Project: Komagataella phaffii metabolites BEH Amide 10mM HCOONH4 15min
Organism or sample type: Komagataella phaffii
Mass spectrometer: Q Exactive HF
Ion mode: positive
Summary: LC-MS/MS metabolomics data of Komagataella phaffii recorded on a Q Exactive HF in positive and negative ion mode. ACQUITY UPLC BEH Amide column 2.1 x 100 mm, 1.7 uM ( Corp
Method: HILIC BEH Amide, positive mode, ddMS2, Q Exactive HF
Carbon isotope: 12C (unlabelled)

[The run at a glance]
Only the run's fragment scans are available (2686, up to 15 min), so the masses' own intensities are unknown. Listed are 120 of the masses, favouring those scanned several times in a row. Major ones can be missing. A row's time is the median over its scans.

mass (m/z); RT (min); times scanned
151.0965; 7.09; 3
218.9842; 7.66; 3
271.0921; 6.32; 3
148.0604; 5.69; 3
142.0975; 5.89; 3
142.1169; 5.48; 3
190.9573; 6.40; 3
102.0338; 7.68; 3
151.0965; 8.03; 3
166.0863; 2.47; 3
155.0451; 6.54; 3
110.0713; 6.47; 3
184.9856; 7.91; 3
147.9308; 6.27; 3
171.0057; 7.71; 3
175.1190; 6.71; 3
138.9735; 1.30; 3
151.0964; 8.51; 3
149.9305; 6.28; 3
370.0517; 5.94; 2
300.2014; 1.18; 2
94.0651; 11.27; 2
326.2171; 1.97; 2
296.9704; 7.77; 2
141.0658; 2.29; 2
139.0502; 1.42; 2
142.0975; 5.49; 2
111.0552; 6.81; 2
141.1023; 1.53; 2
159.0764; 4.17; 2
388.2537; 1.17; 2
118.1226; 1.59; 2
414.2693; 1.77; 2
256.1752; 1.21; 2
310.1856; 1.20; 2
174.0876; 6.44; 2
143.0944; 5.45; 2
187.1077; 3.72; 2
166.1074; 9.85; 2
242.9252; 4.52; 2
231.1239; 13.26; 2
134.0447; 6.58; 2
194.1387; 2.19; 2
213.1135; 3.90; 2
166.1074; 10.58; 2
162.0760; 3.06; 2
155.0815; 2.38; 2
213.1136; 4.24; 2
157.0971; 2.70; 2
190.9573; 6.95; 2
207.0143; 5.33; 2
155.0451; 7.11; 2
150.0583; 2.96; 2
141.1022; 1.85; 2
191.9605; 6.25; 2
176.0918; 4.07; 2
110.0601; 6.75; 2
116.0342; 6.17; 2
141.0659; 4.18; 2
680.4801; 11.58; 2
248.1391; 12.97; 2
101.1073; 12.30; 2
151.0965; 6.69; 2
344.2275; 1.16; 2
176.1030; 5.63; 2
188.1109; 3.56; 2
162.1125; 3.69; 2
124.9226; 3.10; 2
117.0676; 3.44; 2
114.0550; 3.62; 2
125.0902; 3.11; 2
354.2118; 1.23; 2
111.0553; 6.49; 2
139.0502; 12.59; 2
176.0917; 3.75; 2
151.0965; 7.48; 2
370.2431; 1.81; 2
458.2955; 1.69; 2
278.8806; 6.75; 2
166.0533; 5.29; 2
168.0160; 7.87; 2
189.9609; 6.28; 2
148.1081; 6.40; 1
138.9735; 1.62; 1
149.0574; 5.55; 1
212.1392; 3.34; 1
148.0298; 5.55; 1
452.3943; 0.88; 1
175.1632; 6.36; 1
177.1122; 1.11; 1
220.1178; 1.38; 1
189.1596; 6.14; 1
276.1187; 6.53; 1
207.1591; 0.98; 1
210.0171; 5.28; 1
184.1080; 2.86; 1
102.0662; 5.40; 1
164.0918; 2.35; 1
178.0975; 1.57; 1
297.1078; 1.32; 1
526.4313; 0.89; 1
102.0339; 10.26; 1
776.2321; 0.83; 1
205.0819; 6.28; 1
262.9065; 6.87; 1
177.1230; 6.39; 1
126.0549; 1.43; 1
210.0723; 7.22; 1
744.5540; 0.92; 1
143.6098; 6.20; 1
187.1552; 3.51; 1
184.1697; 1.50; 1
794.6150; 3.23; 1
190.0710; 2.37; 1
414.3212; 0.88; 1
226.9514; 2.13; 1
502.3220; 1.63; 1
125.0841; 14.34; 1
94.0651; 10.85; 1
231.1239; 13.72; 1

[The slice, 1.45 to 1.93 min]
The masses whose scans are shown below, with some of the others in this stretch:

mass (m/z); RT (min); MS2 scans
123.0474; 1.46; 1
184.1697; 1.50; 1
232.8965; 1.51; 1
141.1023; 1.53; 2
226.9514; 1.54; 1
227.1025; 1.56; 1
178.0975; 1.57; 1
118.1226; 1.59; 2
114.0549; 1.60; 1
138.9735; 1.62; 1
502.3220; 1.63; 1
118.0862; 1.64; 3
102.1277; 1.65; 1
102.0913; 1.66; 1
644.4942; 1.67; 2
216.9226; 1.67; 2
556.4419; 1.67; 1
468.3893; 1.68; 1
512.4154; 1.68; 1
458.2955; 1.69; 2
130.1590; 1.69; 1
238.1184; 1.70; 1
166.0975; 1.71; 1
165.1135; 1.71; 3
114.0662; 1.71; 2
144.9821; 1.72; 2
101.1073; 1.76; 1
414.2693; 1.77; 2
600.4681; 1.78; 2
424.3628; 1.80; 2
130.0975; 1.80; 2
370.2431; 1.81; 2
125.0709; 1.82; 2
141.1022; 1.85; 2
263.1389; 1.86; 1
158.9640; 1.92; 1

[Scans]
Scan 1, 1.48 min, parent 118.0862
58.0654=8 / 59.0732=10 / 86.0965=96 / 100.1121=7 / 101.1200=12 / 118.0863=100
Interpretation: The ion is C5H12NO2+.

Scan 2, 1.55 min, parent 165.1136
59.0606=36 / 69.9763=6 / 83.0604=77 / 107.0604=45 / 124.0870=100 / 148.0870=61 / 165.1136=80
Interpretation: The ion is C8H13N4+. Confidence 1.00.
Assigned peaks: m/z 59.0606 C2H7N2+ | m/z 83.0604 C4H7N2+ | m/z 107.0604 C6H7N2+ | m/z 124.0870 C6H10N3+ | m/z 148.0870 C8H10N3+ | m/z 165.1136 C8H13N4+ (precursor)

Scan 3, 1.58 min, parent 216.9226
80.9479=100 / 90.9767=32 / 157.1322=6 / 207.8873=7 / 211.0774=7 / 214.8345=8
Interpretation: Reads as inorganic or metal-containing ion. Confidence 0.65.

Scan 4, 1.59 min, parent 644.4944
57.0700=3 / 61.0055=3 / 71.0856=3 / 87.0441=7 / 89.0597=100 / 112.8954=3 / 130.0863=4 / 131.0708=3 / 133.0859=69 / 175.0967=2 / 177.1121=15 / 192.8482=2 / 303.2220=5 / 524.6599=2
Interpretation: Ion C32H70NO11+, likely [M+NH4]+ of C32H66O11; structure open. Confidence 0.87. Class: Organooxygen compounds.
Candidates for C32H66O11 [M+NH4]+, with the chance of each: CCCCCCCCCCCCOCCOCCOCCOCCOCCOCCOCCOCCOCCOCCO: 0.20 | CC(C)CC(C)CC(CC(C)C)OCCOCCOCCOCCOCCOCCOCCOCCOCCOCCO: 0.06 | CCCCCCCCCCC(C)OCCOCCOCCOCCOCCOCCOCCOCCOCCOCCO (in silico): 0.04 | something else: 0.70
Assigned peaks: m/z 87.0441 C4H7O2+ | m/z 89.0597 C4H9O2+ | m/z 133.0859 C6H13O3+ | m/z 177.1121 C8H17O4+

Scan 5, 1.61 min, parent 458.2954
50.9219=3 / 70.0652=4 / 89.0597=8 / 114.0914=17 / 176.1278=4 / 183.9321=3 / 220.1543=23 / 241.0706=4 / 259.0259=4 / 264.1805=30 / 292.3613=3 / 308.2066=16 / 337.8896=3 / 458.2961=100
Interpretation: Ion C20H44NO10+, likely [M+H]+ of C20H43NO10; structure open. Confidence 0.76.
Candidates for C20H43NO10 [M+H]+, with the chance of each: OCCOCCOCCOCCNCCOCCOCCOCCOCCOCCO: 0.26 | OCCOCCOCCOCCN(CCOCCOCCO)CCOCCOCCO (in silico): 0.03 | OCCOCCOCCOCCN(CCOCCO)CCOCCOCCOCCO (in silico): 0.03 | something else: 0.68
Assigned peaks: m/z 70.0652 C4H8N+ | m/z 89.0597 C4H9O2+ | m/z 114.0914 C6H12NO+ | m/z 176.1278 C8H18NO3+ | m/z 220.1543 C10H22NO4+ | m/z 241.0706 C11H13O6+ | m/z 264.1805 C12H26NO5+ | m/z 308.2066 C14H30NO6+ | m/z 458.2961 C20H44NO10+ (precursor)

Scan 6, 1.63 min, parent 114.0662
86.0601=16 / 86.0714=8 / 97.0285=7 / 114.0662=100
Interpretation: Ion C4H8N3O+, likely [M+H]+ of C4H7N3O; structure open.

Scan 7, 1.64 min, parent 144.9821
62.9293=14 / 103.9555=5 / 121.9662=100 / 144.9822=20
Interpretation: Reads as inorganic or metal-containing ion. Confidence 0.80.

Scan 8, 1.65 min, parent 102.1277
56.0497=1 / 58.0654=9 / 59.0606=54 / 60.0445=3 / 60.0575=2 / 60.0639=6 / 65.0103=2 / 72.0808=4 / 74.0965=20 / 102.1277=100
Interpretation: The ion is C6H16N+.

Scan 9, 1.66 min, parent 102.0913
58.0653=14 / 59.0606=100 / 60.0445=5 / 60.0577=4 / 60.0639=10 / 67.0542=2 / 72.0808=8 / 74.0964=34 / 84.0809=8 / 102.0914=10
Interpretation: The ion is C5H12NO+.

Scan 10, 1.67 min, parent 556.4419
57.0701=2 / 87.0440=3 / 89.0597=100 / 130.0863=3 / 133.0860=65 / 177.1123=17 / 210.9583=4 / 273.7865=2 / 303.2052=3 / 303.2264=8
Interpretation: [M+NH4]+ of C28H58O9; a weak lead is Octaethylene glycol monododecyl ether, CCCCCCCCCCCCOCCOCCOCCOCCOCCOCCOCCOCCO or something close to it. Confidence 0.52.
Candidates for C28H58O9 [M+NH4]+, with the chance of each: Octaethylene glycol monododecyl ether, CCCCCCCCCCCCOCCOCCOCCOCCOCCOCCOCCOCCO: 0.41 | something else: 0.59
Assigned peaks: m/z 89.0597 C4H9O2+ | m/z 133.0860 C6H13O3+ | m/z 177.1123 C8H17O4+

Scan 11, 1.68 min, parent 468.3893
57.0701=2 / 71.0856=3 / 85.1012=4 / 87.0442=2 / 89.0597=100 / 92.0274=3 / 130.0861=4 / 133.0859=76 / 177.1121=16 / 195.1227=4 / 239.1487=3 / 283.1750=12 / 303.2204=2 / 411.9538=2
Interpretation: Ion C24H54NO7+, likely [M+NH4]+ of C24H50O7; structure open. Confidence 0.82.
Candidates for C24H50O7 [M+NH4]+, with the chance of each: Hexaethylene glycol monododecyl ether, CCCCCCCCCCCCOCCOCCOCCOCCOCCOCCO: 0.21 | CCCCCCCCCCC(C)OCCOCCOCCOCCOCCOCCO (in silico): 0.05 | something else: 0.74
Assigned peaks: m/z 283.1750 C12H27O7+

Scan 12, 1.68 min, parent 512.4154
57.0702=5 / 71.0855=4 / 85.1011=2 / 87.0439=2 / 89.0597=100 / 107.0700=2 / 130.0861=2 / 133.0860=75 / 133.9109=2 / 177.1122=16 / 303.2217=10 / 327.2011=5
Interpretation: Ion C26H58NO8+, likely [M+NH4]+ of C26H54O8; structure open. Confidence 0.93.
Candidates for C26H54O8 [M+NH4]+, with the chance of each: Dodecylheptaglycol, CCCCCCCCCCCCOCCOCCOCCOCCOCCOCCOCCO: 0.17 | CCCCCCCCCCC(C)OCCOCCOCCOCCOCCOCCOCCO (in silico): 0.04 | something else: 0.79
Assigned peaks: m/z 57.0702 C4H9+ | m/z 89.0597 C4H9O2+ | m/z 133.0860 C6H13O3+ | m/z 177.1122 C8H17O4+ | m/z 327.2011 C14H31O8+

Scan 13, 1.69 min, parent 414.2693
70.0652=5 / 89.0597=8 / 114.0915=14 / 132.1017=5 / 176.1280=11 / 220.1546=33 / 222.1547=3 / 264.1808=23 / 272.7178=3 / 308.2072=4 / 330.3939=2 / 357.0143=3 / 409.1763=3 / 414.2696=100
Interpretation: Ion C18H40NO9+, likely [M+H]+ of C18H39NO9; structure open. Confidence 0.79.
Candidates for C18H39NO9 [M+H]+, with the chance of each: OCCOCCOCCNCCOCCOCCOCCOCCOCCO: 0.19 | OCCOCCOCCN(CCOCCOCCO)CCOCCOCCO: 0.11 | OCCOCCOCCOCCOCCN(CCOCCO)CCOCCO (in silico): 0.03 | something else: 0.67
Assigned peaks: m/z 70.0652 C4H8N+ | m/z 89.0597 C4H9O2+ | m/z 114.0915 C6H12NO+ | m/z 132.1017 C6H14NO2+ | m/z 176.1280 C8H18NO3+ | m/z 220.1546 C10H22NO4+ | m/z 264.1808 C12H26NO5+ | m/z 308.2072 C14H30NO6+ | m/z 414.2696 C18H40NO9+ (precursor)

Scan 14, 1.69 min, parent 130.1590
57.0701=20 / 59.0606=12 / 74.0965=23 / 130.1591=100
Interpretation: The ion is C8H20N+. Confidence 1.00.
Assigned peaks: m/z 57.0701 C4H9+ | m/z 74.0965 C4H12N+ | m/z 130.1591 C8H20N+ (precursor)

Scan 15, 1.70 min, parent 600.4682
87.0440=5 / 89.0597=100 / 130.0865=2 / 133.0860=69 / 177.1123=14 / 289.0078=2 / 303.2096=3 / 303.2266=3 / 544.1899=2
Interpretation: Polidocanol, CCCCCCCCCCCCOCCOCCOCCOCCOCCOCCOCCOCCOCCO or a close isomer (C30H62O10, [M+NH4]+). Confidence 0.97.
Candidates for C30H62O10 [M+NH4]+, with the chance of each: Polidocanol, CCCCCCCCCCCCOCCOCCOCCOCCOCCOCCOCCOCCOCCO: 0.43 | something else: 0.57
Assigned peaks: m/z 87.0440 C4H7O2+ | m/z 89.0597 C4H9O2+ | m/z 133.0860 C6H13O3+ | m/z 177.1123 C8H17O4+

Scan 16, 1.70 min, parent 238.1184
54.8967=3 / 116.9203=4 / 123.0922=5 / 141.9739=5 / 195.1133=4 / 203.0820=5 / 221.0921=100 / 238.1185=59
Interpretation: The ion is C11H16N3O3+. Confidence 0.92.
Assigned peaks: m/z 123.0922 C7H11N2+ | m/z 195.1133 C10H15N2O2+ | m/z 203.0820 C11H11N2O2+ | m/z 221.0921 C11H13N2O3+ | m/z 238.1185 C11H16N3O3+ (precursor)

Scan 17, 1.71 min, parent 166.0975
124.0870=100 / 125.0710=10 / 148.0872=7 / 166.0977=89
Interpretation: The ion is C8H12N3O+. Confidence 1.00. Class: Organonitrogen compounds.
Assigned peaks: m/z 124.0870 C6H10N3+ | m/z 125.0710 C6H9N2O+ | m/z 148.0872 C8H10N3+ | m/z 166.0977 C8H12N3O+ (precursor)

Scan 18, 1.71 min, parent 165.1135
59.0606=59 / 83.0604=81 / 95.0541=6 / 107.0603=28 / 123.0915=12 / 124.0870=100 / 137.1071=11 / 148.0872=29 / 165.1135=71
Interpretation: The ion is C8H13N4+. Confidence 1.00.
Assigned peaks: m/z 59.0606 C2H7N2+ | m/z 83.0604 C4H7N2+ | m/z 107.0603 C6H7N2+ | m/z 123.0915 C7H11N2+ | m/z 124.0870 C6H10N3+ | m/z 148.0872 C8H10N3+ | m/z 165.1135 C8H13N4+ (precursor)

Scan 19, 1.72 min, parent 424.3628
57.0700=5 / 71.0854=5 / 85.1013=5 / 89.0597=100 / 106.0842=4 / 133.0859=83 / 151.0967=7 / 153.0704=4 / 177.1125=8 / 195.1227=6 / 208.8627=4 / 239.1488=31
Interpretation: [M+NH4]+ of C22H46O6; probably Laureth-5, CCCCCCCCCCCCOCCOCCOCCOCCOCCO or a near isomer. Confidence 0.77.
Candidates for C22H46O6 [M+NH4]+, with the chance of each: Laureth-5, CCCCCCCCCCCCOCCOCCOCCOCCOCCO: 0.24 | CCCCCCCCCCC(C)OCCOCCOCCOCCOCCO: 0.17 | CCCCCCCCCC(CC)OCCOCCOCCOCCOCCO: 0.09 | CCCCCCCC(CCCC)OCCOCCOCCOCCOCCO: 0.04 | something else: 0.46
Assigned peaks: m/z 57.0700 C4H9+ | m/z 71.0854 C5H11+ | m/z 85.1013 C6H13+ | m/z 151.0967 C6H15O4+ | m/z 195.1227 C8H19O5+ | m/z 239.1488 C10H23O6+

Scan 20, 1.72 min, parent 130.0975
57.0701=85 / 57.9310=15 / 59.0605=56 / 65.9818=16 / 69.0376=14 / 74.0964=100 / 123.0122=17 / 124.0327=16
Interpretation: The ion is C5H12N3O+. Confidence 0.99.
Assigned peaks: m/z 57.0701 C4H9+ | m/z 59.0605 C2H7N2+ | m/z 74.0964 C4H12N+

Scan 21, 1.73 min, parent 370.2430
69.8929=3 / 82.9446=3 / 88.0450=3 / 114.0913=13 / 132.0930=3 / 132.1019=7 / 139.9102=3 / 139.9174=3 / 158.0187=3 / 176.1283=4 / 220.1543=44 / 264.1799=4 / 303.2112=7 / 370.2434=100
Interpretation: Ion C16H36NO8+, likely [M+H]+ of C16H35NO8; structure open. A better scan would help confirm this. Confidence 0.87.
Candidates for C16H35NO8 [M+H]+, with the chance of each: OCCOCCOCCNCCOCCOCCOCCOCCO: 0.25 | OCCOCCOCCN(CCOCCO)CCOCCOCCO: 0.15 | OCCOCCNCCOCCOCCOCCOCCOCCO: 0.06 | something else: 0.54
Assigned peaks: m/z 114.0913 C6H12NO+ | m/z 132.1019 C6H14NO2+ | m/z 176.1283 C8H18NO3+ | m/z 220.1543 C10H22NO4+ | m/z 264.1799 C12H26NO5+ | m/z 370.2434 C16H36NO8+ (precursor)

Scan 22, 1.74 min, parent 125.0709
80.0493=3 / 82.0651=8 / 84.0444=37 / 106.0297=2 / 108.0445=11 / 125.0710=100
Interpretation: The ion is C6H9N2O+. Confidence 1.00.
Assigned peaks: m/z 80.0493 C5H6N+ | m/z 82.0651 C5H8N+ | m/z 84.0444 C4H6NO+ | m/z 108.0445 C6H6NO+ | m/z 125.0710 C6H9N2O+ (precursor)

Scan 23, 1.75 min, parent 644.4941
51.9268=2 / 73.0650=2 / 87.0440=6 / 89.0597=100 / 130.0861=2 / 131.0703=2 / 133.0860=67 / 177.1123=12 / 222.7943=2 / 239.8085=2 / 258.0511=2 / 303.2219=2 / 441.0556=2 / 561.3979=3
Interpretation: Ion C32H70NO11+, likely [M+NH4]+ of C32H66O11; structure open. Confidence 0.87.
Candidates for C32H66O11 [M+NH4]+, with the chance of each: CCCCCCCCCCCCOCCOCCOCCOCCOCCOCCOCCOCCOCCOCCO: 0.20 | CC(C)CC(C)CC(CC(C)C)OCCOCCOCCOCCOCCOCCOCCOCCOCCOCCO: 0.06 | CCCCCCCCCCC(C)OCCOCCOCCOCCOCCOCCOCCOCCOCCOCCO (in silico): 0.04 | something else: 0.70
Assigned peaks: m/z 87.0440 C4H7O2+ | m/z 89.0597 C4H9O2+ | m/z 133.0860 C6H13O3+ | m/z 177.1123 C8H17O4+

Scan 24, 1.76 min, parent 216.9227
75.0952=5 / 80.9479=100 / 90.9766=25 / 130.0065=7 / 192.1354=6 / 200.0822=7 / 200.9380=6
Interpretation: Reads as inorganic or metal-containing ion. Confidence 0.80.

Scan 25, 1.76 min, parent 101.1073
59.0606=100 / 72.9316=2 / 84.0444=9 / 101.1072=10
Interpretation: Ion C5H13N2+, likely [M+H]+ of C5H12N2; structure open. Confidence 0.91.
Assigned peaks: m/z 59.0606 C2H7N2+ | m/z 101.1072 C5H13N2+ (precursor)

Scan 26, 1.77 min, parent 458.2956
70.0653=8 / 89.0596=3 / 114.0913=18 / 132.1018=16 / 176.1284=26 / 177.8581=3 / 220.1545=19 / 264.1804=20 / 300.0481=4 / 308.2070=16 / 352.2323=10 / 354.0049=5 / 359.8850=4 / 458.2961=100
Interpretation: Tentative composition C20H44NO10+. Confidence 0.68.
Assigned peaks: m/z 70.0653 C4H8N+ | m/z 89.0596 C4H9O2+ | m/z 114.0913 C6H12NO+ | m/z 132.1018 C6H14NO2+ | m/z 176.1284 C8H18NO3+ | m/z 220.1545 C10H22NO4+ | m/z 264.1804 C12H26NO5+ | m/z 308.2070 C14H30NO6+ | m/z 352.2323 C16H34NO7+ | m/z 458.2961 C20H44NO10+ (precursor)

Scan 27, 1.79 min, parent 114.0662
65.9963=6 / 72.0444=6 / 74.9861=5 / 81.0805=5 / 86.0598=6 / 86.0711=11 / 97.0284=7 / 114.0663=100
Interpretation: Ion C4H8N3O+, likely [M+H]+ of C4H7N3O; structure open.

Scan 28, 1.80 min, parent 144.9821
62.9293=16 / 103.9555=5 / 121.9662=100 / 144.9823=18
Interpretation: Reads as inorganic or metal-containing ion. Confidence 0.80.

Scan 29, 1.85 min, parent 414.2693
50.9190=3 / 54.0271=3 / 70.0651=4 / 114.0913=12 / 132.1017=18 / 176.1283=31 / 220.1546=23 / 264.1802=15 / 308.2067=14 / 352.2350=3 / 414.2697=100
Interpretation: Ion C18H40NO9+, likely [M+H]+ of C18H39NO9; structure open. Confidence 0.82.
Candidates for C18H39NO9 [M+H]+, with the chance of each: OCCOCCOCCNCCOCCOCCOCCOCCOCCO: 0.19 | OCCOCCOCCN(CCOCCOCCO)CCOCCOCCO: 0.11 | OCCOCCOCCOCCOCCN(CCOCCO)CCOCCO (in silico): 0.03 | something else: 0.67
Assigned peaks: m/z 70.0651 C4H8N+ | m/z 114.0913 C6H12NO+ | m/z 132.1017 C6H14NO2+ | m/z 176.1283 C8H18NO3+ | m/z 220.1546 C10H22NO4+ | m/z 264.1802 C12H26NO5+ | m/z 308.2067 C14H30NO6+ | m/z 414.2697 C18H40NO9+ (precursor)

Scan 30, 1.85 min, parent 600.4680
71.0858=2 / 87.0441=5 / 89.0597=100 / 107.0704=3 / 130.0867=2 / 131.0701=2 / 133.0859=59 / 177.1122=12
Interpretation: Polidocanol, CCCCCCCCCCCCOCCOCCOCCOCCOCCOCCOCCOCCOCCO or a close isomer (C30H62O10, [M+NH4]+). Confidence 0.92.
Candidates for C30H62O10 [M+NH4]+, with the chance of each: Polidocanol, CCCCCCCCCCCCOCCOCCOCCOCCOCCOCCOCCOCCOCCO: 0.42 | something else: 0.58
Assigned peaks: m/z 87.0441 C4H7O2+ | m/z 89.0597 C4H9O2+ | m/z 133.0859 C6H13O3+ | m/z 177.1122 C8H17O4+

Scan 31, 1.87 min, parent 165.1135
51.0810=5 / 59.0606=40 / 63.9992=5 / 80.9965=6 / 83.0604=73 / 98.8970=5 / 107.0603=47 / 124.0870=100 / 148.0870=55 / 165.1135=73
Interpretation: The ion is C8H13N4+. Confidence 1.00.
Assigned peaks: m/z 59.0606 C2H7N2+ | m/z 83.0604 C4H7N2+ | m/z 107.0603 C6H7N2+ | m/z 124.0870 C6H10N3+ | m/z 148.0870 C8H10N3+ | m/z 165.1135 C8H13N4+ (precursor)

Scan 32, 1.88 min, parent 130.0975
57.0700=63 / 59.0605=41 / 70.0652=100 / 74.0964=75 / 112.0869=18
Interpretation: The ion is C5H12N3O+. Confidence 0.99.
Assigned peaks: m/z 57.0700 C4H9+ | m/z 59.0605 C2H7N2+ | m/z 70.0652 C4H8N+ | m/z 74.0964 C4H12N+ | m/z 112.0869 C5H10N3+

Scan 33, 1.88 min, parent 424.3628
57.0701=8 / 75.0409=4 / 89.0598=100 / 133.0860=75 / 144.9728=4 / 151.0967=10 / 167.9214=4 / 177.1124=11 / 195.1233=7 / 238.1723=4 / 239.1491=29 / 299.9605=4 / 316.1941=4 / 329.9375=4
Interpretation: [M+NH4]+ of C22H46O6; probably Laureth-5, CCCCCCCCCCCCOCCOCCOCCOCCOCCO or a near isomer. Confidence 0.76. Class: Organooxygen compounds.
Candidates for C22H46O6 [M+NH4]+, with the chance of each: Laureth-5, CCCCCCCCCCCCOCCOCCOCCOCCOCCO: 0.24 | CCCCCCCCCCC(C)OCCOCCOCCOCCOCCO: 0.17 | CCCCCCCCCC(CC)OCCOCCOCCOCCOCCO: 0.09 | CCCCCCCC(CCCC)OCCOCCOCCOCCOCCO: 0.04 | something else: 0.46
Assigned peaks: m/z 57.0701 C4H9+ | m/z 151.0967 C6H15O4+ | m/z 195.1233 C8H19O5+ | m/z 239.1491 C10H23O6+

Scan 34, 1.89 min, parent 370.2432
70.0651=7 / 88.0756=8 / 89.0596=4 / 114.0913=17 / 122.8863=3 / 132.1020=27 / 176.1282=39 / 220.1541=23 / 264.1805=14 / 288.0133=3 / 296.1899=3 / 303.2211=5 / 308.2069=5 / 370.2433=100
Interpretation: Ion C16H36NO8+, likely [M+H]+ of C16H35NO8; structure open. Confidence 0.90.
Assigned peaks: m/z 70.0651 C4H8N+ | m/z 88.0756 C4H10NO+ | m/z 89.0596 C4H9O2+ | m/z 114.0913 C6H12NO+ | m/z 132.1020 C6H14NO2+ | m/z 176.1282 C8H18NO3+ | m/z 220.1541 C10H22NO4+ | m/z 264.1805 C12H26NO5+ | m/z 308.2069 C14H30NO6+ | m/z 370.2433 C16H36NO8+ (precursor)

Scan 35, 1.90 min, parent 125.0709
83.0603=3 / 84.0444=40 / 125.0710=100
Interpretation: The ion is C6H9N2O+. Confidence 1.00.
Assigned peaks: m/z 83.0603 C4H7N2+ | m/z 84.0444 C4H6NO+ | m/z 125.0710 C6H9N2O+ (precursor)

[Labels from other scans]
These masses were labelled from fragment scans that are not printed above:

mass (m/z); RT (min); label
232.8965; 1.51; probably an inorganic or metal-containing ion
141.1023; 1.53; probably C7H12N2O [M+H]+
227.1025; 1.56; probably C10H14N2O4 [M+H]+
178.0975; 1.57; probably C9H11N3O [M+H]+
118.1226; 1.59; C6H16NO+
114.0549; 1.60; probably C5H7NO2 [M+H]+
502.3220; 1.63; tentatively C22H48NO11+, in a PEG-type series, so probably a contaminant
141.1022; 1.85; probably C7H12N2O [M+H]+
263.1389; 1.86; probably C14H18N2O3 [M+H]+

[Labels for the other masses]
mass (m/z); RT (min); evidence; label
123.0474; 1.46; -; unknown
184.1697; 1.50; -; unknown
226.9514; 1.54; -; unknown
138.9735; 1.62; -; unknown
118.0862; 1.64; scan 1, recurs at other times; probably C5H12NO2+ (perhaps background, or a peak's tail)
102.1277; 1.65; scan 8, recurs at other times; probably C6H16N+ (perhaps background, or a peak's tail)
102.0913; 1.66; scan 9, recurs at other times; probably C5H12NO+ (perhaps background, or a peak's tail)
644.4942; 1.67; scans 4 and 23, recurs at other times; probably C32H66O11 [M+NH4]+ (perhaps background, or a peak's tail)
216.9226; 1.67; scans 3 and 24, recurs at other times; probably an inorganic or metal-containing ion (perhaps background, or a peak's tail)
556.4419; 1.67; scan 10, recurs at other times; tentatively Octaethylene glycol monododecyl ether or an isomer, C28H58O9 [M+NH4]+, usually a lab contaminant (perhaps background, or a peak's tail)
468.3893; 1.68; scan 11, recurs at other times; probably C24H50O7 [M+NH4]+ (perhaps background, or a peak's tail)
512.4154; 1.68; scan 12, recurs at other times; probably C26H54O8 [M+NH4]+ (perhaps background, or a peak's tail)
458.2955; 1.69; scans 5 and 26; probably C20H43NO10 [M+H]+, in a PEG-type series, so probably a contaminant
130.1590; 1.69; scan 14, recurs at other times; C8H20N+ (perhaps background, or a peak's tail)
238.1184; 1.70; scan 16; C11H16N3O3+
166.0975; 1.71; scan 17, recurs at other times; C8H12N3O+ (perhaps background, or a peak's tail)
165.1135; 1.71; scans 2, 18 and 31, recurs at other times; C8H13N4+ (perhaps background, or a peak's tail)
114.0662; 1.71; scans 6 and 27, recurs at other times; probably C4H7N3O [M+H]+ (perhaps background, or a peak's tail)
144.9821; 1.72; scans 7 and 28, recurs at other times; probably an inorganic or metal-containing ion (perhaps background, or a peak's tail)
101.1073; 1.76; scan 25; probably C5H12N2 [M+H]+
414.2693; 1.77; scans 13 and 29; probably C18H39NO9 [M+H]+, in a PEG-type series, so probably a contaminant
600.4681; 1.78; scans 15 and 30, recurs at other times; Polidocanol or an isomer, C30H62O10 [M+NH4]+, usually a lab contaminant (perhaps background, or a peak's tail)
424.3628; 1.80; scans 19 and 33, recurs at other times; likely Laureth-5 or an isomer, C22H46O6 [M+NH4]+, usually a lab contaminant (perhaps background, or a peak's tail)
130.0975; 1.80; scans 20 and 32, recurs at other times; C5H12N3O+ (perhaps background, or a peak's tail)
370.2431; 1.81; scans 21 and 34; probably C16H35NO8 [M+H]+, in a PEG-type series, so probably a contaminant
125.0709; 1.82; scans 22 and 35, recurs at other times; C6H9N2O+ (perhaps background, or a peak's tail)
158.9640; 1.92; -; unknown